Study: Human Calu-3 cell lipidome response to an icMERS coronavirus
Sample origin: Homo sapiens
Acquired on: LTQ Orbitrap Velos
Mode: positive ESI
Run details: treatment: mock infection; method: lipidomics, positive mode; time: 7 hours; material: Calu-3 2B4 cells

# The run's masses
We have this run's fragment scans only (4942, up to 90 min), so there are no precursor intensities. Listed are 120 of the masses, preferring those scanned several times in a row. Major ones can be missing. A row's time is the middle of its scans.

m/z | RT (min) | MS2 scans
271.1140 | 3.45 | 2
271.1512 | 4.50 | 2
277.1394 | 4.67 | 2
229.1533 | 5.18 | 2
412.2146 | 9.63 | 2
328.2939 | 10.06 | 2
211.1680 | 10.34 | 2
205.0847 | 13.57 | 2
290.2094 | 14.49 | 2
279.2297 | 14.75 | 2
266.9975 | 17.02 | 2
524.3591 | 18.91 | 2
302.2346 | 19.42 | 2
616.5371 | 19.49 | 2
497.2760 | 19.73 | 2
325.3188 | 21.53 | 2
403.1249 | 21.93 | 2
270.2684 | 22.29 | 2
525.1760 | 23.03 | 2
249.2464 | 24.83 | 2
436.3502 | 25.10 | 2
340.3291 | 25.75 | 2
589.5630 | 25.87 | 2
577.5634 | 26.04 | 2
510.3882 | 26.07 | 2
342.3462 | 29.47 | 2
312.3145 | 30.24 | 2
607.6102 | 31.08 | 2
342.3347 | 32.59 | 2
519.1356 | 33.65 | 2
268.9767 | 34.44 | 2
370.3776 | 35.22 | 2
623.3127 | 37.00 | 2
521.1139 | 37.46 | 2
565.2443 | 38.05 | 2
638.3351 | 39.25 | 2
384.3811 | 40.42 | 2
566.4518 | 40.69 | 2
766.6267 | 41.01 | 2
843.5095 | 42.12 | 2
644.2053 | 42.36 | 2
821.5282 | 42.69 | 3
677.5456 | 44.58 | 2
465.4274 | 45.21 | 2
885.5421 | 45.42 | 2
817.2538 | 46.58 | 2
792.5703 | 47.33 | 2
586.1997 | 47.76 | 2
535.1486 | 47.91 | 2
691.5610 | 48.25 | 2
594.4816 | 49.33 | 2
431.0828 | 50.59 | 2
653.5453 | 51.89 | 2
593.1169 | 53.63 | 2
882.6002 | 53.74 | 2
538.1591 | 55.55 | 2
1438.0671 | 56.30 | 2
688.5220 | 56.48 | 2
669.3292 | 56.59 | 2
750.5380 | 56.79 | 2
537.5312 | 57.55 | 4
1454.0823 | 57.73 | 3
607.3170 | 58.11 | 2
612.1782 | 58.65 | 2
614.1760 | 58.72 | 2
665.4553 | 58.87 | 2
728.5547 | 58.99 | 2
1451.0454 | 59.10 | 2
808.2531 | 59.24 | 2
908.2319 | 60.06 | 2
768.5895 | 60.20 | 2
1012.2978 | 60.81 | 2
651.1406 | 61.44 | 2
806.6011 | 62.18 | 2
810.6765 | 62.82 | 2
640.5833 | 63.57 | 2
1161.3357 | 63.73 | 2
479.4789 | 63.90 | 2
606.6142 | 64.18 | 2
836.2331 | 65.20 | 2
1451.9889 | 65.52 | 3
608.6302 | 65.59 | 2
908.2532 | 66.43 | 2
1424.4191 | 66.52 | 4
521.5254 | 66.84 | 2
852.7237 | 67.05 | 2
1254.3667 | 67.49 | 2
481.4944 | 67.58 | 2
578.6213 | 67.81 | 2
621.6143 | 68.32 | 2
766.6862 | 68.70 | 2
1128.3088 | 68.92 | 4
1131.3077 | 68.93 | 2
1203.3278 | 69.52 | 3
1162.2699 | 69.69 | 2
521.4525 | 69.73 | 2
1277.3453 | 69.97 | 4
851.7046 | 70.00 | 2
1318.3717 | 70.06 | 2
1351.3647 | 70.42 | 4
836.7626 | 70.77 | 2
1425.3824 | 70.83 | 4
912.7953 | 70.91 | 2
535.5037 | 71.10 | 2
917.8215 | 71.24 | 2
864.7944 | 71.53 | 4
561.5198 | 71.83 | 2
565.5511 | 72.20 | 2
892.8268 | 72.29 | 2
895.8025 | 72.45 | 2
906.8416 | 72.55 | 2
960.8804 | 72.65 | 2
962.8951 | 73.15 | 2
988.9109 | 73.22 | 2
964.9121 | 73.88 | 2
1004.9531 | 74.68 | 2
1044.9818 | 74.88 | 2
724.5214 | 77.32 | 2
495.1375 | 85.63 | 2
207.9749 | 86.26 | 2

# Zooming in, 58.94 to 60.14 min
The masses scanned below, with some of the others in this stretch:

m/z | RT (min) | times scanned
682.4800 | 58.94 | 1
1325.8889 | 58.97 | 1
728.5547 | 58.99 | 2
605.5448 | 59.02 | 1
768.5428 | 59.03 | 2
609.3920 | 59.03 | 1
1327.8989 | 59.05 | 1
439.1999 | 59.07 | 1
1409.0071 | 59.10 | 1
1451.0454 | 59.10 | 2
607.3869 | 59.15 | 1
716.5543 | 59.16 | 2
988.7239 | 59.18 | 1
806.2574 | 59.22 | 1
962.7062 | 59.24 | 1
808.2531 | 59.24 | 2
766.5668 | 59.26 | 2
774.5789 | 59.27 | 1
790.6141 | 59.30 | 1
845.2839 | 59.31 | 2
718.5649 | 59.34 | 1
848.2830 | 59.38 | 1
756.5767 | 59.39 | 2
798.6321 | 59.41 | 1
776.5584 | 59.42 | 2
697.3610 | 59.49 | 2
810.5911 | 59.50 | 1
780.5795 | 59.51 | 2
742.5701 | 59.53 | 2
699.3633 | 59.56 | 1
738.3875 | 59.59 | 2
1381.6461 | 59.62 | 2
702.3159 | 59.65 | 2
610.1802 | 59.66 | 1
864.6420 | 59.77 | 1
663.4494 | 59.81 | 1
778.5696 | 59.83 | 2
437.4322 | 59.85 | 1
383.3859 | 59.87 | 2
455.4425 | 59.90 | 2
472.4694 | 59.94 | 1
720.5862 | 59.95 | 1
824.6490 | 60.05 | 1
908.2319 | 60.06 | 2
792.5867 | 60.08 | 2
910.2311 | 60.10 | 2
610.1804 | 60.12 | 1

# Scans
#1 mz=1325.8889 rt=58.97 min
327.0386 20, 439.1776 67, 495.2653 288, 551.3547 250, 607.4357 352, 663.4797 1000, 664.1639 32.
Ion formula probably C84H127O8P2+. Another ion of the same compound would help confirm this. Some main peaks are unassigned, so the spectrum may be mixed.

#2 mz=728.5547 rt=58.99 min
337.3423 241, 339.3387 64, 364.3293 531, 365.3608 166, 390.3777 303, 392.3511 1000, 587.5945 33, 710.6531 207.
Ion formula probably C41H79NO7P+. This scan alone may not settle the call. Some main peaks are unassigned, so the spectrum may be mixed.

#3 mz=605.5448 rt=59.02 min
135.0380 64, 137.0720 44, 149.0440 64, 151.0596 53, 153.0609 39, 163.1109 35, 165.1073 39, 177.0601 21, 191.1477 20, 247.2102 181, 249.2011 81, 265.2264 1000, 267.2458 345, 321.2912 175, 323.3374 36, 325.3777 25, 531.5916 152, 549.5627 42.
Ion formula probably C39H73O4+. This scan alone may not settle the call.

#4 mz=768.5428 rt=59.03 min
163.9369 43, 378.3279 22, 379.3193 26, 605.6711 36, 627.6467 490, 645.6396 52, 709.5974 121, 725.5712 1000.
The ion is C41H80NNaO8P+. This scan alone may not settle the call.

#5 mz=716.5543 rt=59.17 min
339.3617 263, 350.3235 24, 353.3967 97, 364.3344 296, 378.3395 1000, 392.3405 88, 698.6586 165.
Ion formula probably C40H79NO7P+. This scan alone may not settle the call.
Peaks:
  339.3617 C23H47O+

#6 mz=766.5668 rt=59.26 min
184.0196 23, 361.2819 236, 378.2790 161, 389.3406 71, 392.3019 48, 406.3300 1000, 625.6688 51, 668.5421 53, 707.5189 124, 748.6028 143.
Ion formula probably C44H81NO7P+. This scan alone may not settle the call.
Peaks:
  378.2790 C26H36NO+
  389.3406 C26H45O2+
  406.3300 C25H44NO3+

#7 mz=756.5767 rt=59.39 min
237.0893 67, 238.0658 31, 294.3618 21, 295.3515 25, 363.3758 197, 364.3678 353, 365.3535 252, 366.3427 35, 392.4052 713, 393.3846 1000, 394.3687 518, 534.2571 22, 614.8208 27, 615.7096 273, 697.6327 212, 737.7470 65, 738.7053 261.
The ion is C43H81NO7P+. What was isolated is the M+2 isotope of that ion.

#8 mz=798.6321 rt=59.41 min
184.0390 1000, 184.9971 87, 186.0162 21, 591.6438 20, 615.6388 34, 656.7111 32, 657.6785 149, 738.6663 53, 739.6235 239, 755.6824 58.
Ion formula probably C46H89NO7P+. This scan alone may not settle the call.
Peaks:
  184.0390 C11H6NO2+

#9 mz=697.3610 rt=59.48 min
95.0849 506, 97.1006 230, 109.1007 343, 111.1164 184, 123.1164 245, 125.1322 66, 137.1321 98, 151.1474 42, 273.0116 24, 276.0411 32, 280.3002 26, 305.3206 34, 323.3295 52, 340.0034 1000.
Small ions: 137.1321 C10H17+, 125.1322 C9H17+, 123.1164 C9H15+, 111.1164 C8H15+, 109.1007 C8H13+, 97.1006 C7H13+, 95.0849 C7H11+. No confident formula. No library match.

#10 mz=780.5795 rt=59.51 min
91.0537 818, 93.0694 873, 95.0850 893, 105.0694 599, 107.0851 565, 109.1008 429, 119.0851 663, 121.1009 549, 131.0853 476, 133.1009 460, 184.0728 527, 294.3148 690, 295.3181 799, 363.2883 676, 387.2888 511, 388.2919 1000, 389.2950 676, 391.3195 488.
Small ions: 133.1009 C10H13+, 131.0853 C10H11+, 121.1009 C9H13+, 119.0851 C9H11+, 109.1008 C8H13+, 107.0851 C8H11+, 105.0694 C8H9+, 95.0850 C7H11+, 93.0694 C7H9+, 91.0537 C7H7+. Often a marker: 91.0537 (benzyl or tropylium); isomers are possible. No confident formula. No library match.

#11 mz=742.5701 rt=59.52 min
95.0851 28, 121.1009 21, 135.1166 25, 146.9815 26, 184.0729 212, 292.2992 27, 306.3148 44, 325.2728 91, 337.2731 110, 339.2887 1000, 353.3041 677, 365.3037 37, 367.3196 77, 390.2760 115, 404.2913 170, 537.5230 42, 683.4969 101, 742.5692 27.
Ion formula probably C42H81NO7P+.
Peaks:
  184.0729 C5H15NO4P+
  306.3148 C21H40N+
  325.2728 C20H37O3+
  337.2731 C21H37O3+
  339.2887 C21H39O3+
  353.3041 C22H41O3+
  367.3196 C23H43O3+
  390.2760 C20H41NO4P+
  404.2913 C21H43NO4P+
  537.5230 C35H69O3+
  683.4969 C39H72O7P+ loss of C3H9N
  742.5692 C42H81NO7P+ (precursor)

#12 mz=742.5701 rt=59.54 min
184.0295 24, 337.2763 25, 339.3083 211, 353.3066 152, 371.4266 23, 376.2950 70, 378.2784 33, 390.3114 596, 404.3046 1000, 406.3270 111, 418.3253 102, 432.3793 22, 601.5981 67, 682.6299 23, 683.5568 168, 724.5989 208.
Ion formula probably C42H81NO7P+.
Peaks:
  353.3066 C25H39N+•
  390.3114 C21H45NO3P+

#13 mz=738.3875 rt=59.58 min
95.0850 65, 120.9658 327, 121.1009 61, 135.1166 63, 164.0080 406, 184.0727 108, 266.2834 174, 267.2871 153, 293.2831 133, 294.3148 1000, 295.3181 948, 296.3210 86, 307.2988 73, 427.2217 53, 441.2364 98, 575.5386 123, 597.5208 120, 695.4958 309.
Small ions: 135.1166 C10H15+, 121.1009 C9H13+, 95.0850 C7H11+. No confident formula. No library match.

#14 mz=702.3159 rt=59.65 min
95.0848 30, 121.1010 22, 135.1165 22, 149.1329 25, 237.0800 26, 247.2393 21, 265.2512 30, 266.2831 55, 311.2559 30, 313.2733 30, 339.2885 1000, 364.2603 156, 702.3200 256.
Tentative formulas, best first: C31H54NNaO13P+ 0.55. If right, neutral C31H54NO13P, [M+Na]+. If C31H54NNaO13P+: fragments: 339.2885 C21H39O3+, 266.2831 C18H36N+. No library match.

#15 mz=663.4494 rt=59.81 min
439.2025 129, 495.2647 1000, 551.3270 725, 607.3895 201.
Likely Tris(2,4-di-tert-butylphenyl)phosphate, CC(C)(C)c1ccc(OP(=O)(Oc2ccc(C(C)(C)C)cc2C(C)(C)C)Oc2ccc(C(C)(C)C)cc2C(C)(C)C)c(C(C)(C)C)c1 or a close isomer (C42H63O4P, [M+H]+).
Structure candidates for C42H63O4P [M+H]+, most likely first:
  Tris(2,4-di-tert-butylphenyl)phosphate, CC(C)(C)c1ccc(OP(=O)(Oc2ccc(C(C)(C)C)cc2C(C)(C)C)Oc2ccc(C(C)(C)C)cc2C(C)(C)C)c(C(C)(C)C)c1 (0.40)
  tris(3,5-ditert-butylphenyl) phosphate, CC(C)(C)c1cc(OP(=O)(Oc2cc(C(C)(C)C)cc(C(C)(C)C)c2)Oc2cc(C(C)(C)C)cc(C(C)(C)C)c2)cc(C(C)(C)C)c1 (0.04)
  something else (0.56)
Peaks:
  439.2025 C26H32O4P+
  495.2647 C30H40O4P+
  551.3270 C34H48O4P+
  607.3895 C38H56O4P+ loss of C4H8

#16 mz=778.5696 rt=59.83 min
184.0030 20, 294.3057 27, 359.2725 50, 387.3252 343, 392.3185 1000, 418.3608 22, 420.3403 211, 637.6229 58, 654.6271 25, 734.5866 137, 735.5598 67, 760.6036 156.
Ion formula probably C45H81NO7P+.
Peaks:
  359.2725 C27H35+
  387.3252 C26H43O2+

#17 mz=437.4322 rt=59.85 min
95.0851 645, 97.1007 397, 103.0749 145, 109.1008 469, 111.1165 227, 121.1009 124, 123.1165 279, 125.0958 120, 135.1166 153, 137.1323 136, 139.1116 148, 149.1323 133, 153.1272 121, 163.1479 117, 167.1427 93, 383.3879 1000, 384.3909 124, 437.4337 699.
Tentative formulas, best first: C29H57O2+ 0.90. If C29H57O2+: assigned ions: 383.3879 C25H51O2+, 167.1427 C11H19O+, 163.1479 C12H19+, 153.1272 C10H17O+, 149.1323 C11H17+, 139.1116 C9H15O+, 137.1323 C10H17+, 135.1166 C10H15+, 125.0958 C8H13O+, 123.1165 C9H15+, 121.1009 C9H13+, 111.1165 C8H15+, 109.1008 C8H13+, 103.0749 C5H11O2+, 97.1007 C7H13+, 95.0851 C7H11+. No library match.

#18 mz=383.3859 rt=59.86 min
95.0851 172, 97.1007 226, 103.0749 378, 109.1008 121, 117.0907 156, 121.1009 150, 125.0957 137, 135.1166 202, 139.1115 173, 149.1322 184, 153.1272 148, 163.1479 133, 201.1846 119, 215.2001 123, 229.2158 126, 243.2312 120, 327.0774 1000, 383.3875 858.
Likely formula C25H50O2 ([M+H]+, ion C25H51O2+). Class: Fatty Acyls.
Structure candidates for C25H50O2 [M+H]+, most likely first:
  Methyl tetracosanoate, CCCCCCCCCCCCCCCCCCCCCCCC(=O)OC (0.38)
  something else (0.62)
Peaks:
  95.0851 C7H11+
  97.1007 C7H13+
  103.0749 C5H11O2+
  109.1008 C8H13+
  117.0907 C6H13O2+
  121.1009 C9H13+
  125.0957 C8H13O+
  135.1166 C10H15+
  139.1115 C9H15O+
  149.1322 C11H17+
  153.1272 C10H17O+
  163.1479 C12H19+
  201.1846 C12H25O2+
  215.2001 C13H27O2+
  229.2158 C14H29O2+
  243.2312 C15H31O2+
  383.3875 C25H51O2+ (precursor)

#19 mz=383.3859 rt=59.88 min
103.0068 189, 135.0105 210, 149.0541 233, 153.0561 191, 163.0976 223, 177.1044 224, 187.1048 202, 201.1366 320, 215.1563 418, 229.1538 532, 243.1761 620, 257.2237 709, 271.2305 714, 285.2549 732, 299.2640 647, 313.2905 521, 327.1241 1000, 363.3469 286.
Ion formula probably C25H51O2+. Some main peaks are unassigned, so the spectrum may be mixed.

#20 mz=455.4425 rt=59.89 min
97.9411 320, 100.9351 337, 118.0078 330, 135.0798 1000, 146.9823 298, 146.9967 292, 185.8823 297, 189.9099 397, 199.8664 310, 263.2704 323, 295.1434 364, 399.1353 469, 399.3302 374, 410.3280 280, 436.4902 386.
Ion formula probably C29H59O3+. This scan alone may not settle the call.

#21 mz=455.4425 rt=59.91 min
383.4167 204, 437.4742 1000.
Ion formula probably C29H59O3+. This scan alone may not settle the call. Some main peaks are unassigned, so the spectrum may be mixed.

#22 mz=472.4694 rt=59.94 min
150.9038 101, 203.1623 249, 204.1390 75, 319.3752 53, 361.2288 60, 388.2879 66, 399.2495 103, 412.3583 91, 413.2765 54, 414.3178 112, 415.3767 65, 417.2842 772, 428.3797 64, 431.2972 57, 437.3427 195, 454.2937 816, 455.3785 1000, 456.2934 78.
Ion formula probably C29H62NO3+. This scan alone may not settle the call. Some main peaks are unassigned, so the spectrum may be mixed.

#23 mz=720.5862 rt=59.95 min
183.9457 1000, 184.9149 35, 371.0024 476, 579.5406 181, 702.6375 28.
Ion formula probably C40H83NO7P+. This scan alone may not settle the call. Some main peaks are unassigned, so the spectrum may be mixed.

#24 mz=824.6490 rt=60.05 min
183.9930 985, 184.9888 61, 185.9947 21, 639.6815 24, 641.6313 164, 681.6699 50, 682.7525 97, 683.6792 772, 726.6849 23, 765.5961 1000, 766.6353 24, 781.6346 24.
Ion formula probably C48H91NO7P+. This scan alone may not settle the call.

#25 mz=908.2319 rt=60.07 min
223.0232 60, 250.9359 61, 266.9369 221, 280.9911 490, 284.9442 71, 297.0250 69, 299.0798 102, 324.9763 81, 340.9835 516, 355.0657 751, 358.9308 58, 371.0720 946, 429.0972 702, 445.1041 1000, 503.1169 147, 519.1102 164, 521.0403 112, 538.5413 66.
Likely siloxane background ion. This scan alone may not settle the call.

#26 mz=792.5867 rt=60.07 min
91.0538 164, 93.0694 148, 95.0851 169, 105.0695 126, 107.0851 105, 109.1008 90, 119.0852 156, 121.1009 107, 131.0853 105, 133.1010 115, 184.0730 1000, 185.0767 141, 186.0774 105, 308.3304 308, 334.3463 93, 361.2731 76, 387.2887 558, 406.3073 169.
Ion formula probably C46H83NO7P+.
Peaks:
  91.0538 C7H7+
  93.0694 C7H9+
  95.0851 C7H11+
  105.0695 C8H9+
  107.0851 C8H11+
  109.1008 C8H13+
  119.0852 C9H11+
  121.1009 C9H13+
  131.0853 C10H11+
  133.1010 C10H13+
  184.0730 C5H15NO4P+
  308.3304 C21H42N+
  334.3463 C23H44N+
  361.2731 C23H37O3+
  387.2887 C25H39O3+
  406.3073 C21H45NO4P+

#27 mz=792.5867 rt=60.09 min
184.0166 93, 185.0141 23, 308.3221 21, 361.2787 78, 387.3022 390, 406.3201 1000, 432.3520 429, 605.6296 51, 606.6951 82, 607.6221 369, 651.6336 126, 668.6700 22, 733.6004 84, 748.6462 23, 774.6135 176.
Ion formula probably C46H83NO7P+. This scan alone may not settle the call.

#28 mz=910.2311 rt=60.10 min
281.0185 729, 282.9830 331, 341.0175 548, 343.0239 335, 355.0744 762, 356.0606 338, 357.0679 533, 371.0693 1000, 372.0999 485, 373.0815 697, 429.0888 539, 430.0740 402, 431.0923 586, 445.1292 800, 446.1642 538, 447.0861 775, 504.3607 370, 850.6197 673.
Likely siloxane background ion. This scan alone may not settle the call.

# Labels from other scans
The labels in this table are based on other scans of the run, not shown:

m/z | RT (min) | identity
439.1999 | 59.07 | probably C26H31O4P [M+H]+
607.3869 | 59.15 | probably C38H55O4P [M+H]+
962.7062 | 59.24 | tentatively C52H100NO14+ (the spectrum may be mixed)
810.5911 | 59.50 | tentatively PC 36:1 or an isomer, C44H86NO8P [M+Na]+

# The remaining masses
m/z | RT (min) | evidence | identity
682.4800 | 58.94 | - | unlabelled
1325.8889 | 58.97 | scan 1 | tentatively C84H127O8P2+ (the spectrum may be mixed)
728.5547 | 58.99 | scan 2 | tentatively C41H79NO7P+ (the spectrum may be mixed)
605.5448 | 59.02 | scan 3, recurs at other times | tentatively C39H73O4+ (perhaps background, or a peak's tail)
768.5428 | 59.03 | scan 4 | probably C41H80NNaO8P+
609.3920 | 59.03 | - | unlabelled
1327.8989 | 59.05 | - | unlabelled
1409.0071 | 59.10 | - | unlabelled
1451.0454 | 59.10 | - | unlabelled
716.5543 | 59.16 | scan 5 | tentatively C40H79NO7P+
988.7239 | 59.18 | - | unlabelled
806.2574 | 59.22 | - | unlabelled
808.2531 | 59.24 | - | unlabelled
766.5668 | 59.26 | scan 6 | tentatively C44H81NO7P+
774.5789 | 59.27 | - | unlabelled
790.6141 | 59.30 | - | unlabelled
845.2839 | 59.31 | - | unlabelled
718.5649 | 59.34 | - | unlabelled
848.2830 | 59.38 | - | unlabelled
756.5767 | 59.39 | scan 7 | perhaps an isotope peak of C43H81NO7P+
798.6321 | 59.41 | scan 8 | tentatively C46H89NO7P+
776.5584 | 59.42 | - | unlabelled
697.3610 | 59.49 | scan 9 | unlabelled
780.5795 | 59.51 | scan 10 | unlabelled
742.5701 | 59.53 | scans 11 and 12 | tentatively C42H81NO7P+
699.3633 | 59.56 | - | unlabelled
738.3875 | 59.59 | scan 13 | unlabelled
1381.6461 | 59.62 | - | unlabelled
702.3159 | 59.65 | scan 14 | unlabelled
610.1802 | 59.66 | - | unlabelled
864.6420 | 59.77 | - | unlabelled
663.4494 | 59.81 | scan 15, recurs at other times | likely Tris(2,4-di-tert-butylphenyl)phosphate or an isomer, C42H63O4P [M+H]+, usually a lab contaminant (perhaps background, or a peak's tail)
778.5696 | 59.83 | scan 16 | tentatively C45H81NO7P+
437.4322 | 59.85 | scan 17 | unlabelled
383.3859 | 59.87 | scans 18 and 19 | probably C25H50O2 [M+H]+
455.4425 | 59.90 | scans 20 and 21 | tentatively C29H59O3+
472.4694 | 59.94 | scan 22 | tentatively C29H62NO3+ (the spectrum may be mixed)
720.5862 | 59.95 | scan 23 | tentatively C40H83NO7P+ (the spectrum may be mixed)
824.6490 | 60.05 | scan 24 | tentatively C48H91NO7P+
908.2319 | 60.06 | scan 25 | probably a siloxane background ion
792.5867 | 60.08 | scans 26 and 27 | tentatively C46H83NO7P+
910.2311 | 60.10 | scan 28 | probably a siloxane background ion
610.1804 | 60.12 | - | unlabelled